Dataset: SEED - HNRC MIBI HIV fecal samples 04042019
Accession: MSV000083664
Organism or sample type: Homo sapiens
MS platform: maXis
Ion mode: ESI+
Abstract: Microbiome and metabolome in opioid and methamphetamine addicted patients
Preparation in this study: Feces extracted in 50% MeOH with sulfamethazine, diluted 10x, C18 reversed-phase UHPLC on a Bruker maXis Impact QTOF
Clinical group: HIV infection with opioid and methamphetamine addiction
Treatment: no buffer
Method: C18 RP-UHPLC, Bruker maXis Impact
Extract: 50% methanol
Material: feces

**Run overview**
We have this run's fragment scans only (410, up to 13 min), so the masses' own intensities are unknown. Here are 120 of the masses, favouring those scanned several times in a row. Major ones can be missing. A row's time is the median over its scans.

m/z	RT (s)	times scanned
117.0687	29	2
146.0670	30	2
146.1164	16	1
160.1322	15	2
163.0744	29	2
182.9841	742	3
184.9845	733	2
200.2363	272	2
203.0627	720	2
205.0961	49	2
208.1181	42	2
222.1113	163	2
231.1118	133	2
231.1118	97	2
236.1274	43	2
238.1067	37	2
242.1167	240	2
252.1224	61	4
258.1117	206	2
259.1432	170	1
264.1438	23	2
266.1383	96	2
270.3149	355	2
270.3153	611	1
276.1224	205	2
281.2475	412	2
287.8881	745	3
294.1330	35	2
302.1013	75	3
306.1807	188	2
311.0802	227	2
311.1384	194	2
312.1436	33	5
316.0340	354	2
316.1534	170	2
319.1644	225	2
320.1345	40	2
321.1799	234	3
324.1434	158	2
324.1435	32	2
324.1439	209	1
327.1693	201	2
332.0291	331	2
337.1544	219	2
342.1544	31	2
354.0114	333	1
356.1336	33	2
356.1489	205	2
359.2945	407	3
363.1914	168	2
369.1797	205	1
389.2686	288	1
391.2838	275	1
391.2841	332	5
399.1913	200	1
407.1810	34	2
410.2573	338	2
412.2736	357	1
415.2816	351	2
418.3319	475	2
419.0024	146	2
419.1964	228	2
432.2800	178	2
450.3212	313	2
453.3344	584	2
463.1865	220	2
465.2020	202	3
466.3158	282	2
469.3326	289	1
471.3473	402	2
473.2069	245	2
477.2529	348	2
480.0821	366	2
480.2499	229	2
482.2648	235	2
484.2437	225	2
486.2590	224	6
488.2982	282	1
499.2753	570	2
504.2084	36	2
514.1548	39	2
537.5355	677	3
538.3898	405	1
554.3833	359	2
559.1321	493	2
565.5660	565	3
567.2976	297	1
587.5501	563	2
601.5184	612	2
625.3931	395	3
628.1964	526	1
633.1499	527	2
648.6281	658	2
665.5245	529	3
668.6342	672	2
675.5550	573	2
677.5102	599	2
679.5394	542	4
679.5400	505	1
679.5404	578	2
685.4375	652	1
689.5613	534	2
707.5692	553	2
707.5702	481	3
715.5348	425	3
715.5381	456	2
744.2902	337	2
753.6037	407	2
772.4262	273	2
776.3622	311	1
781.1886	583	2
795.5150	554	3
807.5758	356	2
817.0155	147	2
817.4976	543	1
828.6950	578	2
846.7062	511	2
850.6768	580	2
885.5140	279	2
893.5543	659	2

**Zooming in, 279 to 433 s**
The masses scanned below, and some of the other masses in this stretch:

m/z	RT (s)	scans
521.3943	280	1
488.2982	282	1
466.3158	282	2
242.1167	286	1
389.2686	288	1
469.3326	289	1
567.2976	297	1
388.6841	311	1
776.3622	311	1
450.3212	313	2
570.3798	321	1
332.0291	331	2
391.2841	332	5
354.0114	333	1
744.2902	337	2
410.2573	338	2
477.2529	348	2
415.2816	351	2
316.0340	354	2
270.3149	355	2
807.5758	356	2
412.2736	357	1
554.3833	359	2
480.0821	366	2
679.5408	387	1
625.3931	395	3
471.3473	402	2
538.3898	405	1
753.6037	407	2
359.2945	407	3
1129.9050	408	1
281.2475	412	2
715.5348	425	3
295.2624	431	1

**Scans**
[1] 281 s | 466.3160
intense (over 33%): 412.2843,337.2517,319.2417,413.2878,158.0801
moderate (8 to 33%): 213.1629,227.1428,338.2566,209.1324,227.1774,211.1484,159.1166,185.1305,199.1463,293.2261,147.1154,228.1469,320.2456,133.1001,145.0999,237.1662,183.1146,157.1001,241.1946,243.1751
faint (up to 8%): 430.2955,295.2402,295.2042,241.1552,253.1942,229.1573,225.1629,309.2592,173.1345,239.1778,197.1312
Level 3: C26H43NO6 | [M+H]+ | glycocholic acid or isomer | CC(CCC(=O)NCC(=O)O)C1CCC2C3C(O)CC4CC(O)CCC4(C)C3CC(O)C12C. Compound class: Steroids and steroid derivatives.
Annotated peaks:
- m/z 430.2955 C26H40NO4+ loss of 2 H2O
- m/z 412.2843 C26H38NO3+ loss of 3 H2O
- m/z 337.2517 C24H33O+
- m/z 319.2417 C24H31+
- m/z 241.1946 C18H25+
- m/z 241.1552 C17H21O+
- m/z 239.1778 C18H23+
- m/z 237.1662 C11H25O5+
- m/z 229.1573 C16H21O+
- m/z 227.1428 C16H19O+
- m/z 225.1629 C17H21+
- m/z 213.1629 C16H21+
- m/z 211.1484 C16H19+
- m/z 209.1324 C16H17+
- m/z 199.1463 C15H19+
- m/z 197.1312 C15H17+
- m/z 185.1305 C14H17+
- m/z 183.1146 C14H15+
- m/z 159.1166 C12H15+
- m/z 158.0801 C7H12NO3+
- m/z 157.1001 C12H13+
- m/z 147.1154 C11H15+
- m/z 145.0999 C11H13+
- m/z 133.1001 C10H13+

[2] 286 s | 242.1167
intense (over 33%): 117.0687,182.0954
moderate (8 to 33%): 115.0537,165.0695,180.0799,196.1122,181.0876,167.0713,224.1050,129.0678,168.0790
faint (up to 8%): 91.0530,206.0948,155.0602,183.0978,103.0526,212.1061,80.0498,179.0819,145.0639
Ion formula C15H16NO2+; adduct and structure open. Estimated probability 0.94.
Annotated peaks:
- m/z 224.1050 C15H14NO+ loss of H2O
- m/z 212.1061 C14H14NO+ loss of CH2O
- m/z 206.0948 C15H12N+ loss of 2 H2O
- m/z 196.1122 C14H14N+ loss of CH2O2
- m/z 182.0954 C13H12N+ loss of C2H4O2
- m/z 180.0799 C13H10N+ loss of C2H6O2
- m/z 168.0790 C12H10N+ loss of C3H6O2
- m/z 165.0695 C13H9+ loss of C2H7NO2
- m/z 145.0639 C10H9O+ loss of C5H7NO
- m/z 129.0678 C10H9+
- m/z 117.0687 C9H9+
- m/z 115.0537 C9H7+
- m/z 103.0526 C8H7+
- m/z 91.0530 C7H7+
- m/z 80.0498 C5H6N+

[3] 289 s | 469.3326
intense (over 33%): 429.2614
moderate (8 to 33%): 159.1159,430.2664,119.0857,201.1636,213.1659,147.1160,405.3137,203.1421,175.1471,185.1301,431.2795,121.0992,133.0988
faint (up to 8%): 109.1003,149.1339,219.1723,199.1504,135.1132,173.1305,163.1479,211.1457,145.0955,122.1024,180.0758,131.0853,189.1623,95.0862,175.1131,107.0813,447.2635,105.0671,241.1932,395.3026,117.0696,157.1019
Tentative composition C30H45O4+. Much of the strong signal is not assigned to this ion.

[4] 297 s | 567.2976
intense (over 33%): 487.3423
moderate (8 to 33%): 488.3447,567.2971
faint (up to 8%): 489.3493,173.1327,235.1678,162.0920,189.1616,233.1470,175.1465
Tentative composition C32H40N4NaO4+. This ion alone may not settle the call. Much of the strong signal is not assigned to this ion.

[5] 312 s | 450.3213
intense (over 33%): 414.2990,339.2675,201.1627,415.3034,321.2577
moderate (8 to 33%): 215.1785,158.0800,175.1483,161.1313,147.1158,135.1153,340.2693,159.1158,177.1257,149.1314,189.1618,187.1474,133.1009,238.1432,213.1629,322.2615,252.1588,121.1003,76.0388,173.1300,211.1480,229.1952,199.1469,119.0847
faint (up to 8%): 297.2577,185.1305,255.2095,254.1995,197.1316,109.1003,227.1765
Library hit: Glycoursodeoxycholic acid; C26H43NO5; [M+H]+; CC(CCC(=O)NCC(=O)O)C1CCC2C3C(O)CC4CC(O)CCC4(C)C3CCC12C. The isomer glycodeoxycholic acid (CC(CCC(=O)NCC(=O)O)C1CCC2C3CCC4CC(O)CCC4(C)C3CC(O)C12C) fits about as well. Class: Lipids and lipid-like molecules > Steroids and steroid derivatives.
Annotated peaks:
- m/z 414.2990 C26H40NO3+ loss of 2 H2O
- m/z 339.2675 C24H35O+
- m/z 321.2577 C24H33+
- m/z 252.1588 C14H22NO3+
- m/z 238.1432 C13H20NO3+
- m/z 229.1952 C17H25+
- m/z 227.1765 C17H23+
- m/z 215.1785 C16H23+
- m/z 213.1629 C16H21+
- m/z 211.1480 C16H19+
- m/z 201.1627 C15H21+
- m/z 199.1469 C15H19+
- m/z 189.1618 C14H21+
- m/z 187.1474 C14H19+
- m/z 185.1305 C14H17+
- m/z 177.1257 C12H17O+
- m/z 175.1483 C13H19+
- m/z 173.1300 C13H17+
- m/z 161.1313 C12H17+
- m/z 159.1158 C12H15+
- m/z 158.0800 C7H12NO3+
- m/z 149.1314 C11H17+
- m/z 147.1158 C11H15+
- m/z 135.1153 C10H15+
- m/z 133.1009 C10H13+
- m/z 121.1003 C9H13+
- m/z 119.0847 C9H11+
- m/z 109.1003 C8H13+
- m/z 76.0388 C2H6NO2+

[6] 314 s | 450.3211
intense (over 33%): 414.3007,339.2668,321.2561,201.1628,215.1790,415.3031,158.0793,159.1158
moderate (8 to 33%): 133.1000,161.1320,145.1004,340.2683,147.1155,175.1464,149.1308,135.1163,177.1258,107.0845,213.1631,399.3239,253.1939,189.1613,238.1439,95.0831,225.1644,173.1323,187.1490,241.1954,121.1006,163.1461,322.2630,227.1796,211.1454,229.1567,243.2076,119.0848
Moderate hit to Glycoursodeoxycholic acid, CC(CCC(=O)NCC(=O)O)C1CCC2C3C(O)CC4CC(O)CCC4(C)C3CCC12C; C26H43NO5 as [M+H]+. The formula is firmer than the structure. The spectrum does not separate it from glycodeoxycholic acid (CC(CCC(=O)NCC(=O)O)C1CCC2C3CCC4CC(O)CCC4(C)C3CC(O)C12C).
Annotated peaks:
- m/z 414.3007 C26H40NO3+ loss of 2 H2O
- m/z 339.2668 C24H35O+
- m/z 321.2561 C24H33+
- m/z 243.2076 C18H27+
- m/z 241.1954 C18H25+
- m/z 238.1439 C13H20NO3+
- m/z 229.1567 C16H21O+
- m/z 227.1796 C17H23+
- m/z 215.1790 C16H23+
- m/z 213.1631 C16H21+
- m/z 211.1454 C16H19+
- m/z 201.1628 C15H21+
- m/z 189.1613 C14H21+
- m/z 177.1258 C12H17O+
- m/z 175.1464 C13H19+
- m/z 173.1323 C13H17+
- m/z 161.1320 C12H17+
- m/z 159.1158 C12H15+
- m/z 158.0793 C7H12NO3+
- m/z 149.1308 C11H17+
- m/z 147.1155 C11H15+
- m/z 145.1004 C11H13+
- m/z 135.1163 C10H15+
- m/z 133.1000 C10H13+
- m/z 121.1006 C9H13+
- m/z 119.0848 C9H11+
- m/z 107.0845 C8H11+

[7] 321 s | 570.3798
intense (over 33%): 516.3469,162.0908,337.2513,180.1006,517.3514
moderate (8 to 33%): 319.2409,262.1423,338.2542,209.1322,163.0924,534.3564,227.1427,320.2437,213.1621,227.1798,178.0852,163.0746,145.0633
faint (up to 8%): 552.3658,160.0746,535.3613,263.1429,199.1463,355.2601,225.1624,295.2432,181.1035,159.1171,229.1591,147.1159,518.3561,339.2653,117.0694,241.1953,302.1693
[M+H]+ of C34H51NO6; a weak lead is COC(=O)C(Cc1ccccc1)NC(=O)CCC(C)C1CCC2C3C(O)CC4CC(O)CCC4(C)C3CC(O)C12C or something close to it. Estimated probability 0.50.
Structure candidates for C34H51NO6 [M+H]+, most likely first:
- COC(=O)C(Cc1ccccc1)NC(=O)CCC(C)C1CCC2C3C(O)CC4CC(O)CCC4(C)C3CC(O)C12C, p=40%
- CC(CCC(=O)NC(CCc1ccccc1)C(=O)O)C1CCC2C3C(O)CC4CC(O)CCC4(C)C3CC(O)C12C (in silico), p=3%
- other, p=57%
Annotated peaks:
- m/z 552.3658 C34H50NO5+ loss of H2O
- m/z 534.3564 C34H48NO4+ loss of 2 H2O
- m/z 516.3469 C34H46NO3+ loss of 3 H2O
- m/z 355.2601 C24H35O2+
- m/z 339.2653 C24H35O+
- m/z 337.2513 C24H33O+
- m/z 319.2409 C24H31+
- m/z 262.1423 C15H20NO3+
- m/z 241.1953 C18H25+
- m/z 229.1591 C16H21O+
- m/z 227.1798 C17H23+
- m/z 227.1427 C16H19O+
- m/z 225.1624 C17H21+
- m/z 213.1621 C16H21+
- m/z 209.1322 C16H17+
- m/z 199.1463 C15H19+
- m/z 180.1006 C10H14NO2+
- m/z 178.0852 C10H12NO2+
- m/z 163.0746 C10H11O2+
- m/z 162.0908 C10H12NO+
- m/z 160.0746 C10H10NO+
- m/z 159.1171 C12H15+
- m/z 147.1159 C11H15+
- m/z 145.0633 C10H9O+
- m/z 117.0694 C9H9+

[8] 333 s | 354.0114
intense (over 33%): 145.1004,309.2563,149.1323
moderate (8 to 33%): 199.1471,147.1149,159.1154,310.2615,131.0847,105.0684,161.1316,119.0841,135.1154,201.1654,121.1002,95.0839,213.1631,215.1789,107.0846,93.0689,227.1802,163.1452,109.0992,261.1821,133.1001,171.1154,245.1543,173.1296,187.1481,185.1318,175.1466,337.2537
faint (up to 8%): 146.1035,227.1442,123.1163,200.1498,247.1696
Fragments with one fitting formula: 149.1323 C11H17+, 145.1004 C11H13+, 133.1001 C10H13+, 131.0847 C10H11+, 123.1163 C9H15+, 121.1002 C9H13+, 107.0846 C8H11+.

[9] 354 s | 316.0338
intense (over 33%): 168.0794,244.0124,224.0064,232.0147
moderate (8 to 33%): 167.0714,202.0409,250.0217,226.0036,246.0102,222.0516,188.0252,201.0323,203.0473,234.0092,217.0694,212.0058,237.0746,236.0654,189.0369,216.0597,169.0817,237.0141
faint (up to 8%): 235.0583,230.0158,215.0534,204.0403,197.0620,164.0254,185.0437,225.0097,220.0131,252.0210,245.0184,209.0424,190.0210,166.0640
Putatively Efavirenz (C14H9ClF3NO2, [M+H]+): O=C1Nc2ccc(Cl)cc2C(C#CC2CC2)(C(F)(F)F)O1.
Annotated peaks:
- m/z 252.0210 C12H8ClFNO2+ loss of C2H2F2
- m/z 244.0124 C11H6ClF3N+ loss of C3H4O2
- m/z 237.0141 C12H4F3O2+ loss of C2H6ClN
- m/z 236.0654 C13H9F3N+ loss of CHClO2
- m/z 232.0147 C12H7ClNO2+ loss of C2H3F3
- m/z 226.0036 C10H6ClFNO2+ loss of C4H4F2
- m/z 222.0516 C12H7F3N+ loss of C2H3ClO2
- m/z 203.0473 C12H8FO2+
- m/z 201.0323 C12H6FO2+
- m/z 168.0794 C12H10N+

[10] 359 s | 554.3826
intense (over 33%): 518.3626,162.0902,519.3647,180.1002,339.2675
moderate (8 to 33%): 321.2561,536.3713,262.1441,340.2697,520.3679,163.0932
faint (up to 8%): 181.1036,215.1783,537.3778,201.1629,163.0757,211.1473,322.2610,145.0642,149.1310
C34H52NO5+; most likely C34H51NO5 as [M+H]+. No structure assigned. Estimated probability 0.98. Class: Steroids and steroid derivatives.
Structure candidates for C34H51NO5 [M+H]+, most likely first:
- CC(CCC(=O)NCC(CC(=O)O)c1ccccc1)C1CCC2C3CCC4CC(O)CCC4(C)C3CC(O)C12C (in silico), p=16%
- other, p=84%
Annotated peaks:
- m/z 536.3713 C34H50NO4+ loss of H2O
- m/z 518.3626 C34H48NO3+ loss of 2 H2O
- m/z 339.2675 C24H35O+
- m/z 321.2561 C24H33+
- m/z 262.1441 C15H20NO3+
- m/z 215.1783 C16H23+
- m/z 211.1473 C16H19+
- m/z 201.1629 C15H21+
- m/z 180.1002 C10H14NO2+
- m/z 163.0757 C10H11O2+
- m/z 162.0902 C10H12NO+
- m/z 149.1310 C11H17+
- m/z 145.0642 C10H9O+

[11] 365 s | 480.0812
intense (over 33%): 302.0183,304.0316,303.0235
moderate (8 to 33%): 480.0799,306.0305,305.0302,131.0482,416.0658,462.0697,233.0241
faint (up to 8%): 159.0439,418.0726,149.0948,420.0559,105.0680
Losses from the precursor: CH2O2 + H2O to 416.0658. Candidate ion formulas, none certain: C23H20ClNNaO7+, score 0.26.

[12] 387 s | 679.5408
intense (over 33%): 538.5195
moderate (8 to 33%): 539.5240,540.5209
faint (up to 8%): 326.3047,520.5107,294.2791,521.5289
A weak lead: PE-Cer 34:0;O3, C36H75N2O7P, [M+H]+. Estimated probability 0.63.
Annotated peaks:
- m/z 521.5289 C35H69O2+
- m/z 326.3047 C20H40NO2+
- m/z 294.2791 C19H36NO+

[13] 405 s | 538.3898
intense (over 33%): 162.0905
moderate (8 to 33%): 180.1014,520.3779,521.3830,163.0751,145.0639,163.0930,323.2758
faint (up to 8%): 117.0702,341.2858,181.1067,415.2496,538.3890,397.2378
Tentative composition C34H52NO4+. Estimated probability 0.59.
Structure candidates for C34H51NO4 [M+H]+, most likely first:
- CC(CCC(=O)NC(CC(=O)O)Cc1ccccc1)C1CCC2C3CCC4CC(O)CCC4(C)C3CCC12C, p=34%
- other, p=66%
Annotated peaks:
- m/z 538.3890 C34H52NO4+ (precursor)
- m/z 520.3779 C34H50NO3+ loss of H2O
- m/z 397.2378 C25H33O4+
- m/z 180.1014 C10H14NO2+
- m/z 163.0751 C10H11O2+
- m/z 162.0905 C10H12NO+
- m/z 145.0639 C10H9O+
- m/z 117.0702 C9H9+

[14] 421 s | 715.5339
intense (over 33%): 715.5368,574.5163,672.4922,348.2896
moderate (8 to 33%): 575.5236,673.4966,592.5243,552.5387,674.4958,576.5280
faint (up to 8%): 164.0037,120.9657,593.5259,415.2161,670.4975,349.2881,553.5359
C37H77N2NaO7P+; most likely C37H77N2O7P as [M+Na]+. No structure assigned. Estimated probability 0.92. Class: Organic phosphoric acids and derivatives.
Annotated peaks:
- m/z 715.5368 C37H77N2NaO7P+ (precursor)
- m/z 672.4922 C35H72NNaO7P+ loss of C2H5N
- m/z 592.5243 C35H71NNaO4+
- m/z 415.2161 C19H37NaO6P+
- m/z 349.2881 C26H37+

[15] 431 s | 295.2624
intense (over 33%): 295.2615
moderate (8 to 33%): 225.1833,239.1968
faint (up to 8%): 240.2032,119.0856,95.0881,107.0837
Tentative composition C19H35O2+. Estimated probability 0.68.
Annotated peaks:
- m/z 295.2615 C19H35O2+ (precursor)
- m/z 239.1968 C15H27O2+ loss of C4H8
- m/z 225.1833 C14H25O2+ loss of C5H10
- m/z 119.0856 C9H11+
- m/z 107.0837 C8H11+

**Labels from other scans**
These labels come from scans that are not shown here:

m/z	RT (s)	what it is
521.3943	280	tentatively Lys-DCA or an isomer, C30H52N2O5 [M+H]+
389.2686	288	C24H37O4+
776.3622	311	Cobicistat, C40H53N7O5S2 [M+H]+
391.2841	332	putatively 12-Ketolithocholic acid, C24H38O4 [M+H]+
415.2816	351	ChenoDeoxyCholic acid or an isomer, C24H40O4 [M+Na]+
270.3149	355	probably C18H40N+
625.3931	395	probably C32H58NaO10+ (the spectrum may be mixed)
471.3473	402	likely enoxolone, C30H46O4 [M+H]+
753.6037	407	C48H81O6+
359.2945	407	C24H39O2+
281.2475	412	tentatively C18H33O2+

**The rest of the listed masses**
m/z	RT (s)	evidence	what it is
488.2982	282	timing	probably [M+Na]+ of the molecule that gives 466.3158 (tentatively glycocholic acid or an isomer)
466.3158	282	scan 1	tentatively glycocholic acid or an isomer, C26H43NO6 [M+H]+
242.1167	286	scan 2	C15H16NO2+
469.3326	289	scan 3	tentatively C30H45O4+ (the spectrum may be mixed)
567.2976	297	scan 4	tentatively C32H40N4NaO4+ (the spectrum may be mixed)
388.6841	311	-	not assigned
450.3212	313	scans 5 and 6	putatively Glycoursodeoxycholic acid or an isomer, C26H43NO5 [M+H]+
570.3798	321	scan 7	tentatively COC(=O)C(Cc1ccccc1)NC(=O)CCC(C)C1CCC2C3C(O)CC4CC(O)CCC4(C)C3CC(O)C12C or an isomer, C34H51NO6 [M+H]+
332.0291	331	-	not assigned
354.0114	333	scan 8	not assigned
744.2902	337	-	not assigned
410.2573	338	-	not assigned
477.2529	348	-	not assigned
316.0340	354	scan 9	putatively Efavirenz, C14H9ClF3NO2 [M+H]+
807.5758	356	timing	probably [2M+Na]+ of the molecule that gives 415.2816 (ChenoDeoxyCholic acid or an isomer)
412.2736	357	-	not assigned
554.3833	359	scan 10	probably C34H51NO5 [M+H]+
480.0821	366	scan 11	not assigned
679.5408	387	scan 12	tentatively PE-Cer 34:0;O3, C36H75N2O7P [M+H]+
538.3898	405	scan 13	tentatively C34H52NO4+
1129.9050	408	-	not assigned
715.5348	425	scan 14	probably C37H77N2O7P [M+Na]+
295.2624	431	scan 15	tentatively C19H35O2+

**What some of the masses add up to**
- At 282 s, 2 masses probably come from one molecule, tentatively glycocholic acid or an isomer (C26H43NO6): 466.3158 [M+H]+ and 488.2982 [M+Na]+.
- At 351 s, 2 masses probably come from one molecule, ChenoDeoxyCholic acid or an isomer (C24H40O4): 415.2816 [M+Na]+ and 807.5758 [2M+Na]+.